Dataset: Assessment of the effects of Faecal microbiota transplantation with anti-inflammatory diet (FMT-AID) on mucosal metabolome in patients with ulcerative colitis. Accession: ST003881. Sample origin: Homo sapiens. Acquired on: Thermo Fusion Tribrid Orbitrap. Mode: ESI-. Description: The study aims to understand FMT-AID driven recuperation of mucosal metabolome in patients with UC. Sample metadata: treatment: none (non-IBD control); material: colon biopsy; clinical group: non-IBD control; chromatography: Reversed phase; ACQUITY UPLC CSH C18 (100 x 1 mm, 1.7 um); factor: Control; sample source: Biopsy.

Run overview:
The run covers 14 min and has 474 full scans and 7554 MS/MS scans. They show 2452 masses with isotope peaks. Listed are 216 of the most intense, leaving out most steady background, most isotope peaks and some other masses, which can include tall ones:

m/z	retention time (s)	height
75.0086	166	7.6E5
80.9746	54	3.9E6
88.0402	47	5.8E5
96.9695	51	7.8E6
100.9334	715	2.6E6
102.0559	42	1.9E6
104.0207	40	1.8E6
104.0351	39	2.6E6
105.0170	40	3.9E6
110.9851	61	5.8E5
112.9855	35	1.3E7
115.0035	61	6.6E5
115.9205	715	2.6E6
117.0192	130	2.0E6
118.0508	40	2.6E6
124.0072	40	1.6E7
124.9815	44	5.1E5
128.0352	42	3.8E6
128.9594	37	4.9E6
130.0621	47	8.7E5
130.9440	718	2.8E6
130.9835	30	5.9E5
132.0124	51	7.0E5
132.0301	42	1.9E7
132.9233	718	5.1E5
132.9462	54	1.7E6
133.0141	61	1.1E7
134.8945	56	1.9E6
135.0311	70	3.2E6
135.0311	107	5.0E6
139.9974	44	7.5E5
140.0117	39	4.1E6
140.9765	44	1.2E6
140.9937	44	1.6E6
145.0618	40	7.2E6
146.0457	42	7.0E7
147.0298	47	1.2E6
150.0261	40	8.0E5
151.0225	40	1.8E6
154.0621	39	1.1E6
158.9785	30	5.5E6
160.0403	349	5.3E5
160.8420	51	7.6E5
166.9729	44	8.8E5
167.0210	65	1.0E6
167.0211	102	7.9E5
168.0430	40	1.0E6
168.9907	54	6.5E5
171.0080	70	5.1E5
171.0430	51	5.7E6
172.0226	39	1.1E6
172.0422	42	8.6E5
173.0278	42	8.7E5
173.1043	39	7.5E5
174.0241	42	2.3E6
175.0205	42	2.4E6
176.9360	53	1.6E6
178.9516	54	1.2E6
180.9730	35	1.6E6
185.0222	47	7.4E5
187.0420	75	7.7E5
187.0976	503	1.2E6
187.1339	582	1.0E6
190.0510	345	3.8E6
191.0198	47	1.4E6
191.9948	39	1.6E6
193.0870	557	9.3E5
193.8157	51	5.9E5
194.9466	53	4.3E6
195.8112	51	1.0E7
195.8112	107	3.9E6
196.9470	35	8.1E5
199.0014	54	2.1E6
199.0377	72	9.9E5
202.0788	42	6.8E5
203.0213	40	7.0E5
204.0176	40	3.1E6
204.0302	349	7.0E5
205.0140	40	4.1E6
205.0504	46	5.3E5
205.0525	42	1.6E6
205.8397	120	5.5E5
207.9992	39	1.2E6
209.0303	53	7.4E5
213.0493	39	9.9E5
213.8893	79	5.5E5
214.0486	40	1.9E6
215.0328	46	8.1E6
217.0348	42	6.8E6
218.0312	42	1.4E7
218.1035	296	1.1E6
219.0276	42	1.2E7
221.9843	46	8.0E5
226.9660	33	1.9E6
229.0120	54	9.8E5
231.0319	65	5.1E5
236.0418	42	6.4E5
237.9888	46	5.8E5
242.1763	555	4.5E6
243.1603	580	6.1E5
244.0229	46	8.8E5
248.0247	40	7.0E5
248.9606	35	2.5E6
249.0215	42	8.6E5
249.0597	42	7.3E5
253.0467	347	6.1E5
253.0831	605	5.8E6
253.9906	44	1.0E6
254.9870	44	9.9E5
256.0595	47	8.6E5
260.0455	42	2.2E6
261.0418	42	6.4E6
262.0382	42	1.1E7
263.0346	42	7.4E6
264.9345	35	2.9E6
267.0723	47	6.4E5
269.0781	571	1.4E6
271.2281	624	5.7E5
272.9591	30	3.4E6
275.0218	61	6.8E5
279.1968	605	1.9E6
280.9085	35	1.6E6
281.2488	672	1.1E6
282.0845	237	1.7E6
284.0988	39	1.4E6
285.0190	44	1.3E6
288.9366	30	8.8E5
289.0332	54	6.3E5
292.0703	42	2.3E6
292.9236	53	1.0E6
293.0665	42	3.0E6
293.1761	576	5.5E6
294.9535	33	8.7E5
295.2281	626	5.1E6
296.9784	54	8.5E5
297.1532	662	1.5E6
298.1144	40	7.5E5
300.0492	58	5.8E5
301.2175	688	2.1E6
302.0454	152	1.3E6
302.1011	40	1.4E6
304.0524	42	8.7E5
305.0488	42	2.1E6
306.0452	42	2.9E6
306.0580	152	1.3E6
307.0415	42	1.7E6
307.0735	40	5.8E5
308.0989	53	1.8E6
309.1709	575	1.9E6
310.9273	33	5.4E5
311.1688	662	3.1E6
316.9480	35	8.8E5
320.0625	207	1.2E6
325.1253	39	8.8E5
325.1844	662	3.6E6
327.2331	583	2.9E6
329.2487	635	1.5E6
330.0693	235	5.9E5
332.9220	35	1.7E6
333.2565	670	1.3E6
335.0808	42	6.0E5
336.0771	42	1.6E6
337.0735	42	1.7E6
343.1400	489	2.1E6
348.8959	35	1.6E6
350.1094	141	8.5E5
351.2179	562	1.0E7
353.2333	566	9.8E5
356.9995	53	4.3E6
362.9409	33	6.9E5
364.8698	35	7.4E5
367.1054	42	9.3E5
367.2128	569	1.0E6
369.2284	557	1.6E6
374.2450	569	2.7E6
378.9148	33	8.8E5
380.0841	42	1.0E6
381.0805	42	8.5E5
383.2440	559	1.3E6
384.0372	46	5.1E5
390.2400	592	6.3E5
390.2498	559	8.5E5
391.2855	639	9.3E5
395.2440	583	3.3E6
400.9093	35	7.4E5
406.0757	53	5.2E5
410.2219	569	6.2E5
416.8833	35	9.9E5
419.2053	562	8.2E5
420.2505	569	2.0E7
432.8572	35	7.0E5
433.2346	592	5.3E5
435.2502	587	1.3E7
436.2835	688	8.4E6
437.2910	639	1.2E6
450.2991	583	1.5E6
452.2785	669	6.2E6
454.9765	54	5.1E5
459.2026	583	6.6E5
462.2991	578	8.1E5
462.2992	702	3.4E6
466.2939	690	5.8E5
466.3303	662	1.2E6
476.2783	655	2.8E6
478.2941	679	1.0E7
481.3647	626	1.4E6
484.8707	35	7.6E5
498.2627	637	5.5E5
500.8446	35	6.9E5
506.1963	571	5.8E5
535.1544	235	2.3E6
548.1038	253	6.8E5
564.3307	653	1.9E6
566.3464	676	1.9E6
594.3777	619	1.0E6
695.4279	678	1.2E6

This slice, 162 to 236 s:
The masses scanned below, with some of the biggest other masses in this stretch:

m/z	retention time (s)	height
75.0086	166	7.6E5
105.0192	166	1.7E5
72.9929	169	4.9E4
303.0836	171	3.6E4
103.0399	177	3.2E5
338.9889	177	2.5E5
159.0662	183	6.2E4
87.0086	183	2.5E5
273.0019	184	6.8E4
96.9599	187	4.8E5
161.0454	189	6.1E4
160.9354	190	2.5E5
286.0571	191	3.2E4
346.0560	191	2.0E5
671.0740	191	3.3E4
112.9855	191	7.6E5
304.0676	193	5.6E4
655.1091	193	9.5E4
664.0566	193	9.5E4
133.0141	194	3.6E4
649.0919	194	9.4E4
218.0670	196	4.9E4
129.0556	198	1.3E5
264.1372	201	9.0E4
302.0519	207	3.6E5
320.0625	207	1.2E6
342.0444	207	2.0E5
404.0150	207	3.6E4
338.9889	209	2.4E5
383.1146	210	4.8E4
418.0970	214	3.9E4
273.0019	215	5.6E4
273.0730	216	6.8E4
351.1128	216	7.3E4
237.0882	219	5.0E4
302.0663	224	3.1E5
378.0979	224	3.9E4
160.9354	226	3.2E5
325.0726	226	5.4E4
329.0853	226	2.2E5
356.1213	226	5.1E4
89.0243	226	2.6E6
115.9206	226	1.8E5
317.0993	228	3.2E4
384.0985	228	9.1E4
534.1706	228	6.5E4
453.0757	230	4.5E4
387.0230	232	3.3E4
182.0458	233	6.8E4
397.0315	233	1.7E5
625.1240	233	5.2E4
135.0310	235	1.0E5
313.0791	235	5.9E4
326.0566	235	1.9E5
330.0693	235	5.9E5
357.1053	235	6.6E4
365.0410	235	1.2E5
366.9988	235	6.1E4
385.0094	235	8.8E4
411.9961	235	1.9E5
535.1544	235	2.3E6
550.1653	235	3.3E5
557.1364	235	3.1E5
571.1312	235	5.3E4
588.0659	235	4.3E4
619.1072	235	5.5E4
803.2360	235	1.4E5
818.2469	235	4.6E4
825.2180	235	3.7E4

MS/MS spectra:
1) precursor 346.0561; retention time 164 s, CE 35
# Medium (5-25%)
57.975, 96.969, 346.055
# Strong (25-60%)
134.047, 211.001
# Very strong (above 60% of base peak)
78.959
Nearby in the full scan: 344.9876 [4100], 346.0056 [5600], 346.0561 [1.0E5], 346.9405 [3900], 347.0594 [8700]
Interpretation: Ion formula C10H13N5O7P-; adduct and structure open. Confidence 1.00. Class: Purine nucleotides.
Fragment ions: m/z 346.055 precursor; m/z 211.001 C5H8O7P-; m/z 134.047 C5H4N5-; m/z 96.969 H2O4P-; m/z 78.959 O3P-

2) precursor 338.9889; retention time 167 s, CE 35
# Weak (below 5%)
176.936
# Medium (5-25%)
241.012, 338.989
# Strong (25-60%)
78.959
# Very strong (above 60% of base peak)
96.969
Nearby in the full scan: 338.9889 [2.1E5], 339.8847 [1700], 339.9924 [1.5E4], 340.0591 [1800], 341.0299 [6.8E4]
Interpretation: C6H13O12P2-; most likely C6H14O12P2 as [M-H]-. No structure assigned. Confidence 0.99. Class: Organooxygen compounds.
Fragment ions: m/z 338.989 precursor; m/z 241.012 C6H10O8P- (H3PO4 lost); m/z 96.969 H2O4P-; m/z 78.959 O3P-

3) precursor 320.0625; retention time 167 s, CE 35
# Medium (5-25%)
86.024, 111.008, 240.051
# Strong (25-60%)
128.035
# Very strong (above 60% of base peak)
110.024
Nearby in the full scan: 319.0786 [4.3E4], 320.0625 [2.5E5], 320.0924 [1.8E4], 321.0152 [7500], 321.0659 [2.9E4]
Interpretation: C11H14NO10-; most likely C11H15NO10 as [M-H]-. No structure assigned. Confidence 1.00. Class: Carboxylic acids and derivatives.
Chance of each structure for C11H15NO10 [M-H]-: O=C(O)CCC(NC(=O)CC(O)(CC(=O)O)C(=O)O)C(=O)O, p=0.47; O=C(O)CCC(NC(=O)C(O)(CC(=O)O)CC(=O)O)C(=O)O, p=0.30; other, p=0.23
Fragment ions: m/z 240.051 C10H10NO6- (CH4O4 lost); m/z 128.035 C5H6NO3-; m/z 111.008 C5H3O3-; m/z 110.024 C5H4NO2-; m/z 86.024 C3H4NO2-

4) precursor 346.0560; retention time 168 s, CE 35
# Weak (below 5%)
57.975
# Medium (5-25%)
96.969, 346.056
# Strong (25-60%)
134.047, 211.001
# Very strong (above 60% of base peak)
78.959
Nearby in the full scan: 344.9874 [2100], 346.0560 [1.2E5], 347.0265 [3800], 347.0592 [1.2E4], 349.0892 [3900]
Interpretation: Ion formula C10H13N5O7P-; adduct and structure open. Confidence 1.00. Class: Purine nucleotides.
Fragment ions: m/z 346.056 precursor; m/z 134.047 C5H4N5-; m/z 96.969 H2O4P-; m/z 78.959 O3P-

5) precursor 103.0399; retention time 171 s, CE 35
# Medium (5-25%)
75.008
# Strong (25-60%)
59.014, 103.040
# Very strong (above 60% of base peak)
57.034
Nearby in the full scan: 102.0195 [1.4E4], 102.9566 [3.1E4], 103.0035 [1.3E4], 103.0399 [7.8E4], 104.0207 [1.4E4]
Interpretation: Ion formula C4H7O3-; adduct and structure open. Confidence 0.99.
Fragment ions: m/z 103.040 precursor; m/z 75.008 C2H3O3- (C2H4 lost); m/z 59.014 C2H3O2- (C2H4O lost); m/z 57.034 C3H5O- (CH2O2 lost)

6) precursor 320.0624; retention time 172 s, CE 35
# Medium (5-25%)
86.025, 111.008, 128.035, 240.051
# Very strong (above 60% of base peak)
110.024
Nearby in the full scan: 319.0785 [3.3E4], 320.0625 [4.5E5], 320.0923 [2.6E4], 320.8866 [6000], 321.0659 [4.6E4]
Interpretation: C11H14NO10-; most likely C11H15NO10 as [M-H]-. No structure assigned. Confidence 1.00. Class: Carboxylic acids and derivatives.
Chance of each structure for C11H15NO10 [M-H]-: O=C(O)CCC(NC(=O)CC(O)(CC(=O)O)C(=O)O)C(=O)O, p=0.47; O=C(O)CCC(NC(=O)C(O)(CC(=O)O)CC(=O)O)C(=O)O, p=0.30; other, p=0.23
Fragment ions: m/z 240.051 C10H10NO6- (CH4O4 lost); m/z 128.035 C5H6NO3-; m/z 111.008 C5H3O3-; m/z 110.024 C5H4NO2-; m/z 86.025 C3H4NO2-

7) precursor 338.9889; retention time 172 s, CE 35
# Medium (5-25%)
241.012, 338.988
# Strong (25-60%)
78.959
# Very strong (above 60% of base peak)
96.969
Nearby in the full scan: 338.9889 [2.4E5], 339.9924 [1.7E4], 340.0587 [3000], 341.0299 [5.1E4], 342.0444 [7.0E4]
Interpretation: C6H13O12P2-; most likely C6H14O12P2 as [M-H]-. No structure assigned. Confidence 0.99. Class: Organooxygen compounds.
Fragment ions: m/z 338.988 precursor; m/z 241.012 C6H10O8P- (H3PO4 lost); m/z 96.969 H2O4P-; m/z 78.959 O3P-

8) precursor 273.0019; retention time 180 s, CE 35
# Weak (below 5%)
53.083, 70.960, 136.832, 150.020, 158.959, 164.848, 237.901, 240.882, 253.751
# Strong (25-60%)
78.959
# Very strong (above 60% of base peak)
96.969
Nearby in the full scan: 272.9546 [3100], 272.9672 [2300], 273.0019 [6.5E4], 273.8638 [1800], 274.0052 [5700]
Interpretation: C6H10O10P-; most likely C6H11O10P as [M-H]-. No structure assigned. Confidence 0.86.
Chance of each structure for C6H11O10P [M-H]-: glucuronic acid 1-phosphate, O=C(O)C1OC(OP(=O)(O)O)C(O)C(O)C1O, p=0.27; 6-phospho-2-dehydro-gluconate, O=C(O)C(=O)C(O)C(O)C(O)COP(=O)(O)O, p=0.03; other, p=0.70
Fragment ions: m/z 96.969 H2O4P-; m/z 78.959 O3P-

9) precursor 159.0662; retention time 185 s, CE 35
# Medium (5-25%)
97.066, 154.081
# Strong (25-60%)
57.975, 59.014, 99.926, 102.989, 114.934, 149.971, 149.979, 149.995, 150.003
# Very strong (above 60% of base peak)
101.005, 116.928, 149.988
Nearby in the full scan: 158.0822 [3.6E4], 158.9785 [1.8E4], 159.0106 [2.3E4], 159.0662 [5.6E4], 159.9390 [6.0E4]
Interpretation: Tentative composition C7H11O4-. This scan alone may not settle the call. Much of the strong signal is not assigned to this ion. The spectrum may be mixed.

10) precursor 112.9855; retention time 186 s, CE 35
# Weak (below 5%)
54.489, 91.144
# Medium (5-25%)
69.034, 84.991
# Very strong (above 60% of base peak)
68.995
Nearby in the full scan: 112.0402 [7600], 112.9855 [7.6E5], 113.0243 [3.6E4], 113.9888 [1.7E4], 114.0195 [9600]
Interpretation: [M-H]- of C2HF3O2, probably Trifluoroacetic acid, O=C(O)C(F)(F)F. Confidence 0.81. Class: Carboxylic acids and derivatives.
Chance of each structure for C2HF3O2 [M-H]-: Trifluoroacetic acid, O=C(O)C(F)(F)F, p=0.81; other, p=0.19
Fragment ions: m/z 84.991 CF3O- (CO lost); m/z 68.995 CF3- (CO2 lost)

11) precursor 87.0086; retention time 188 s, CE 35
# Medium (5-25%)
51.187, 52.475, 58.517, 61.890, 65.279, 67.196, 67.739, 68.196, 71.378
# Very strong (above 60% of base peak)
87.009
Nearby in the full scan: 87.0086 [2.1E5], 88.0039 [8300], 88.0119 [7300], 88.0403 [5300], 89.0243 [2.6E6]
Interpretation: Tentative composition C3H3O3-. Another ion of the same compound would help confirm this. Much of the strong signal is not assigned to this ion.

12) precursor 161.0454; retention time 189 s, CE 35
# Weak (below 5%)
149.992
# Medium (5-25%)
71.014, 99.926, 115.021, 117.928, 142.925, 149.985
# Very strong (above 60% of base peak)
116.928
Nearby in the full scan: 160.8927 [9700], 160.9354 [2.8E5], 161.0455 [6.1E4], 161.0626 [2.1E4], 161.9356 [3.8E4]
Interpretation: Reads as inorganic or metal-containing ion. Confidence 0.80. The spectrum may be mixed.

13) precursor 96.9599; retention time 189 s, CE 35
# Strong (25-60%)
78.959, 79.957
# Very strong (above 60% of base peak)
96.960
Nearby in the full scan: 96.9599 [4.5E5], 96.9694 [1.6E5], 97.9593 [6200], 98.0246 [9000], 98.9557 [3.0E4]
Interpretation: Ion formula HO4S-; adduct and structure open. Possibly formed in the source. Confidence 0.98.

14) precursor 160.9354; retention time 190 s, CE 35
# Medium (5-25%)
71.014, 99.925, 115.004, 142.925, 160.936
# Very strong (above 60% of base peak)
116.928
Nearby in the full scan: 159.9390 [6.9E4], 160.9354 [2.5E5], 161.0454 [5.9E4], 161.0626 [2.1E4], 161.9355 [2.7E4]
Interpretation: Likely iron adduct ion: FeCH3N3OS-. Confidence 0.95.

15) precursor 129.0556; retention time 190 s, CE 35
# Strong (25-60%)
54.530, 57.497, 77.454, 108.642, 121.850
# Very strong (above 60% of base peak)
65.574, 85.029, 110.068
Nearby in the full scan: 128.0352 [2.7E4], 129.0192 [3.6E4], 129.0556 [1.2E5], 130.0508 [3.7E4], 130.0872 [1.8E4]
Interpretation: Tentative composition C6H9O3-. Much of the strong signal is not assigned to this ion.

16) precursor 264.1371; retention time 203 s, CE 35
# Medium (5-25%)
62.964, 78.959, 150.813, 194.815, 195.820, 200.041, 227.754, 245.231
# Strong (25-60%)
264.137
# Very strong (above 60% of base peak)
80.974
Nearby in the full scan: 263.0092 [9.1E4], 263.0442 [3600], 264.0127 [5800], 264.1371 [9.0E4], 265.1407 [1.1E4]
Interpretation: C11H23NO4P-; most likely C11H24NO4P as [M-H]-. No structure assigned. This scan alone may not settle the call. Confidence 0.77.
Fragment ions: m/z 264.137 precursor; m/z 80.974 H2O3P-; m/z 78.959 O3P-

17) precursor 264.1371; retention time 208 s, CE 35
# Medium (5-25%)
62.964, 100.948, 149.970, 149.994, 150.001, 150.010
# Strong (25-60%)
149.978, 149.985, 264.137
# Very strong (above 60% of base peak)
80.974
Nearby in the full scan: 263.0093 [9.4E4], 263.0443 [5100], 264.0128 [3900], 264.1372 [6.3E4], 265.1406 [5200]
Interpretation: Ion formula C11H23NO4P-; adduct and structure open. This scan alone may not settle the call.

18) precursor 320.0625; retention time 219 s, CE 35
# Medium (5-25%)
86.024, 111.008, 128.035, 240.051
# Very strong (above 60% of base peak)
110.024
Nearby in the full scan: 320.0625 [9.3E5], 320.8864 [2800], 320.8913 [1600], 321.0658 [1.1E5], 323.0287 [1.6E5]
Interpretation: C11H14NO10-; most likely C11H15NO10 as [M-H]-. No structure assigned. Confidence 1.00. Class: Carboxylic acids and derivatives.
Chance of each structure for C11H15NO10 [M-H]-: O=C(O)CCC(NC(=O)CC(O)(CC(=O)O)C(=O)O)C(=O)O, p=0.47; O=C(O)CCC(NC(=O)C(O)(CC(=O)O)CC(=O)O)C(=O)O, p=0.30; other, p=0.23
Fragment ions: m/z 240.051 C10H10NO6- (CH4O4 lost); m/z 128.035 C5H6NO3-; m/z 111.008 C5H3O3-; m/z 110.024 C5H4NO2-; m/z 86.024 C3H4NO2-

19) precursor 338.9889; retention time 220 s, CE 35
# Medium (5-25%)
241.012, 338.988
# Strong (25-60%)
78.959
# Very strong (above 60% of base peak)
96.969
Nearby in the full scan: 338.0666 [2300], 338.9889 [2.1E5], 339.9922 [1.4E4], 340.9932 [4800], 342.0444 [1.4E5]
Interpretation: C6H13O12P2-; most likely C6H14O12P2 as [M-H]-. No structure assigned. Confidence 0.99.
Fragment ions: m/z 338.988 precursor; m/z 241.012 C6H10O8P- (H3PO4 lost); m/z 96.969 H2O4P-; m/z 78.959 O3P-

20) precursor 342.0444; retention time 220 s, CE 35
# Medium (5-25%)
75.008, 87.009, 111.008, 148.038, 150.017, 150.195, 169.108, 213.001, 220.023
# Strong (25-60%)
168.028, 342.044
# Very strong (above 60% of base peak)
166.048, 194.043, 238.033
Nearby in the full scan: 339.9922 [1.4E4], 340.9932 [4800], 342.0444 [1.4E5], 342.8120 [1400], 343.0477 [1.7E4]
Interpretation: This mass peaks at the same time as that of scan 3, and the two masses fit one molecule, C11H15NO10, as [M-H]- there and [M+Na-2H]- here. The ion is then C11H13NNaO10-.
Fragment ions: m/z 342.044 precursor; m/z 238.033 C8H9NNaO6-; m/z 220.023 C8H7NNaO5-; m/z 213.001 C6H6NaO7-; m/z 194.043 C7H9NNaO4-; m/z 168.028 C5H7NNaO4-; m/z 166.048 C6H9NNaO3-; m/z 150.017 C5H5NNaO3-; m/z 148.038 C6H7NNaO2-; m/z 111.008 C5H3O3-; m/z 87.009 C3H3O3-; m/z 75.008 C2H3O3-

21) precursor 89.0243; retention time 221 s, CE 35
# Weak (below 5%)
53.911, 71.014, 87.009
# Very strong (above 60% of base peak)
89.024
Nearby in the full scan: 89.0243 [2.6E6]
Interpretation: C3H5O3-; most likely C3H6O3 as [M-H]-. No structure assigned. Confidence 0.92.
Chance of each structure for C3H6O3 [M-H]-: Lactic acid, CC(O)C(=O)O, p=0.37; Dihydroxyacetone, O=C(CO)CO, p=0.05; other, p=0.58
Fragment ions: m/z 89.024 precursor; m/z 71.014 C3H3O2- (H2O lost)

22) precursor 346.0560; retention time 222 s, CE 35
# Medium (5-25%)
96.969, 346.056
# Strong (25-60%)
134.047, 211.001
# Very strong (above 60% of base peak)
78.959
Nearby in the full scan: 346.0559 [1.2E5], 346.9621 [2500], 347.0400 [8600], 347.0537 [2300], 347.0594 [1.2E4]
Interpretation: Ion formula C10H13N5O7P-; adduct and structure open. Confidence 1.00. Class: Purine nucleotides.
Fragment ions: m/z 346.056 precursor; m/z 211.001 C5H8O7P-; m/z 134.047 C5H4N5-; m/z 96.969 H2O4P-; m/z 78.959 O3P-

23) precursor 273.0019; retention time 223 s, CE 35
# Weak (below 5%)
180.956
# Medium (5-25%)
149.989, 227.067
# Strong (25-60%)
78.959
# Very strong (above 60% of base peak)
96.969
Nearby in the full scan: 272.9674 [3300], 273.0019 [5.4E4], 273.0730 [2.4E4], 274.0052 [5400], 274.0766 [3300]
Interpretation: C6H10O10P-; most likely C6H11O10P as [M-H]-. No structure assigned. Confidence 0.92. Class: Organooxygen compounds.
Chance of each structure for C6H11O10P [M-H]-: 6-phospho-2-dehydro-gluconate, O=C(O)C(=O)C(O)C(O)C(O)COP(=O)(O)O, p=0.07; 2,3,4-trihydroxy-6-oxo-5-phosphonooxyhexanoic acid, O=CC(OP(=O)(O)O)C(O)C(O)C(O)C(=O)O, p=0.05; other, p=0.88
Fragment ions: m/z 96.969 H2O4P-; m/z 78.959 O3P-

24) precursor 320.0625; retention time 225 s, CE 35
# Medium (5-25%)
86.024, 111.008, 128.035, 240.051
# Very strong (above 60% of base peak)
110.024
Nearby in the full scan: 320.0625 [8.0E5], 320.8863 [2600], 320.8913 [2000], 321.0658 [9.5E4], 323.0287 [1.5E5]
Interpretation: C11H14NO10-; most likely C11H15NO10 as [M-H]-. No structure assigned. Confidence 1.00. Class: Carboxylic acids and derivatives.
Chance of each structure for C11H15NO10 [M-H]-: O=C(O)CCC(NC(=O)CC(O)(CC(=O)O)C(=O)O)C(=O)O, p=0.47; O=C(O)CCC(NC(=O)C(O)(CC(=O)O)CC(=O)O)C(=O)O, p=0.30; other, p=0.23
Fragment ions: m/z 240.051 C10H10NO6- (CH4O4 lost); m/z 128.035 C5H6NO3-; m/z 111.008 C5H3O3-; m/z 110.024 C5H4NO2-; m/z 86.024 C3H4NO2-

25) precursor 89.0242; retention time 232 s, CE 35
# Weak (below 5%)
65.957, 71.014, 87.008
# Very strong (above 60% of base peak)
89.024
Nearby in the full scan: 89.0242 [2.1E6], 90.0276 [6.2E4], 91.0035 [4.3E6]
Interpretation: Tentative composition C3H5O3-. Confidence 0.56.
Chance of each structure for C3H6O3 [M-H]-: Lactic acid, CC(O)C(=O)O, p=0.07; Dihydroxyacetone, O=C(CO)CO, p=0.05; other, p=0.88
Fragment ions: m/z 89.024 precursor; m/z 71.014 C3H3O2- (H2O lost)

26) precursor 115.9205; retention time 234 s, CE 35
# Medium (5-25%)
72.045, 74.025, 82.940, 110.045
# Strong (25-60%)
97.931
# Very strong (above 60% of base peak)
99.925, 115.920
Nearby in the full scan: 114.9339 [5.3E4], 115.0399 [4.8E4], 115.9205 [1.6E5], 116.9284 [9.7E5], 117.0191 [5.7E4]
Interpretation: Not annotated.

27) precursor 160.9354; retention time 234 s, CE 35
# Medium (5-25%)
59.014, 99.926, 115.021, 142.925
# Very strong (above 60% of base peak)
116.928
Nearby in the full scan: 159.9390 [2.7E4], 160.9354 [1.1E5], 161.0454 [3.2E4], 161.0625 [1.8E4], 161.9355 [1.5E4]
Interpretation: Reads as inorganic or metal-containing ion. Confidence 0.80.

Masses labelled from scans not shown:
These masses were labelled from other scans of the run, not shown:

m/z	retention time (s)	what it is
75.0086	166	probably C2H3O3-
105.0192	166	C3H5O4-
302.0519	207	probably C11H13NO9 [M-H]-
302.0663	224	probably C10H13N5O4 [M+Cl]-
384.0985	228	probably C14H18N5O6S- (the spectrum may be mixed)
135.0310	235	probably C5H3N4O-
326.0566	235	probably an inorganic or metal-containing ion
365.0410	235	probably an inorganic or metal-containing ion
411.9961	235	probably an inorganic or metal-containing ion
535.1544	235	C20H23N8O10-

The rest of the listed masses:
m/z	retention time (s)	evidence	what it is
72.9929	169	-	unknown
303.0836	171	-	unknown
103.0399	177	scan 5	C4H7O3-
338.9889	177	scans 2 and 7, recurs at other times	probably C6H14O12P2 [M-H]- (perhaps background, or a peak's tail)
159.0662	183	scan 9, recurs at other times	tentatively C7H11O4- (the spectrum may be mixed) (perhaps background, or a peak's tail)
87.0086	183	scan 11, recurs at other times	tentatively C3H3O3- (the spectrum may be mixed) (perhaps background, or a peak's tail)
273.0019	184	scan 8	probably C6H11O10P [M-H]-
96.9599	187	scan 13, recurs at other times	probably HO4S- (perhaps background, or a peak's tail)
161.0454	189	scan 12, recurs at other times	probably an inorganic or metal-containing ion (perhaps background, or a peak's tail)
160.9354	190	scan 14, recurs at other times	probably an iron adduct ion (perhaps background, or a peak's tail)
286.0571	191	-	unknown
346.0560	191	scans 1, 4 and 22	C10H13N5O7P-
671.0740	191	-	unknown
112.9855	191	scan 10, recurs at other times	likely Trifluoroacetic acid, C2HF3O2 [M-H]-, usually a lab contaminant (perhaps background, or a peak's tail)
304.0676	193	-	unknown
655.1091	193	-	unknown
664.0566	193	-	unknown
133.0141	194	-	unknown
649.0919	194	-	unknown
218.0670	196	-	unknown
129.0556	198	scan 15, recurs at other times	tentatively C6H9O3- (the spectrum may be mixed) (perhaps background, or a peak's tail)
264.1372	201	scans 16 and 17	probably C11H24NO4P [M-H]-
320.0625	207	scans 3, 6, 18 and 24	probably C11H15NO10 [M-H]-
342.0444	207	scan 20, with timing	probably [M+Na-2H]- of the molecule that gives 320.0625 (C11H15NO10)
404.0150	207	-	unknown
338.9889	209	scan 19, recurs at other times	probably C6H14O12P2 [M-H]- (perhaps background, or a peak's tail)
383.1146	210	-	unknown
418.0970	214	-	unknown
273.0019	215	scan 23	probably C6H11O10P [M-H]-
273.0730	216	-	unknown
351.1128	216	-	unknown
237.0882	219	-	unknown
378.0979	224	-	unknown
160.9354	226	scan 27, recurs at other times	probably an inorganic or metal-containing ion (perhaps background, or a peak's tail)
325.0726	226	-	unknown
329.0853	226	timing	probably [M+NO3]- of the molecule that gives 302.0663 (C10H13N5O4)
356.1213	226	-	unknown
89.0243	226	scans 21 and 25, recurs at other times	probably C3H6O3 [M-H]- (perhaps background, or a peak's tail)
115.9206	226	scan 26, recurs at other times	unknown (perhaps background, or a peak's tail)
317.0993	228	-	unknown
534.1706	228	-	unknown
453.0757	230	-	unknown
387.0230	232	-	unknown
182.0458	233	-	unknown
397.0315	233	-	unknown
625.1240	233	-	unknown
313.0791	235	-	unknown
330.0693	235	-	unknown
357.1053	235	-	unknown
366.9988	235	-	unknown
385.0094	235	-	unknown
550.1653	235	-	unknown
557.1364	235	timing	probably [M+Na-2H]- of the molecule that gives 535.1544 (C20H24N8O10)
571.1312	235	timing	probably [M+Cl]- of the molecule that gives 535.1544 (C20H24N8O10)
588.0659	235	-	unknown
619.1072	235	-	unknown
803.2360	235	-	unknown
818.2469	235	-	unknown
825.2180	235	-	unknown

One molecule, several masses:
- At 207 s, 2 masses probably come from one molecule, C11H15NO10: 320.0625 [M-H]- and 342.0444 [M+Na-2H]-.
- At 224 s, 2 masses probably come from one molecule, C10H13N5O4: 302.0663 [M+Cl]- and 329.0853 [M+NO3]-.
- At 235 s, 3 masses probably come from one molecule, C20H24N8O10: 535.1544 [M-H]-, 571.1312 [M+Cl]- and 557.1364 [M+Na-2H]-.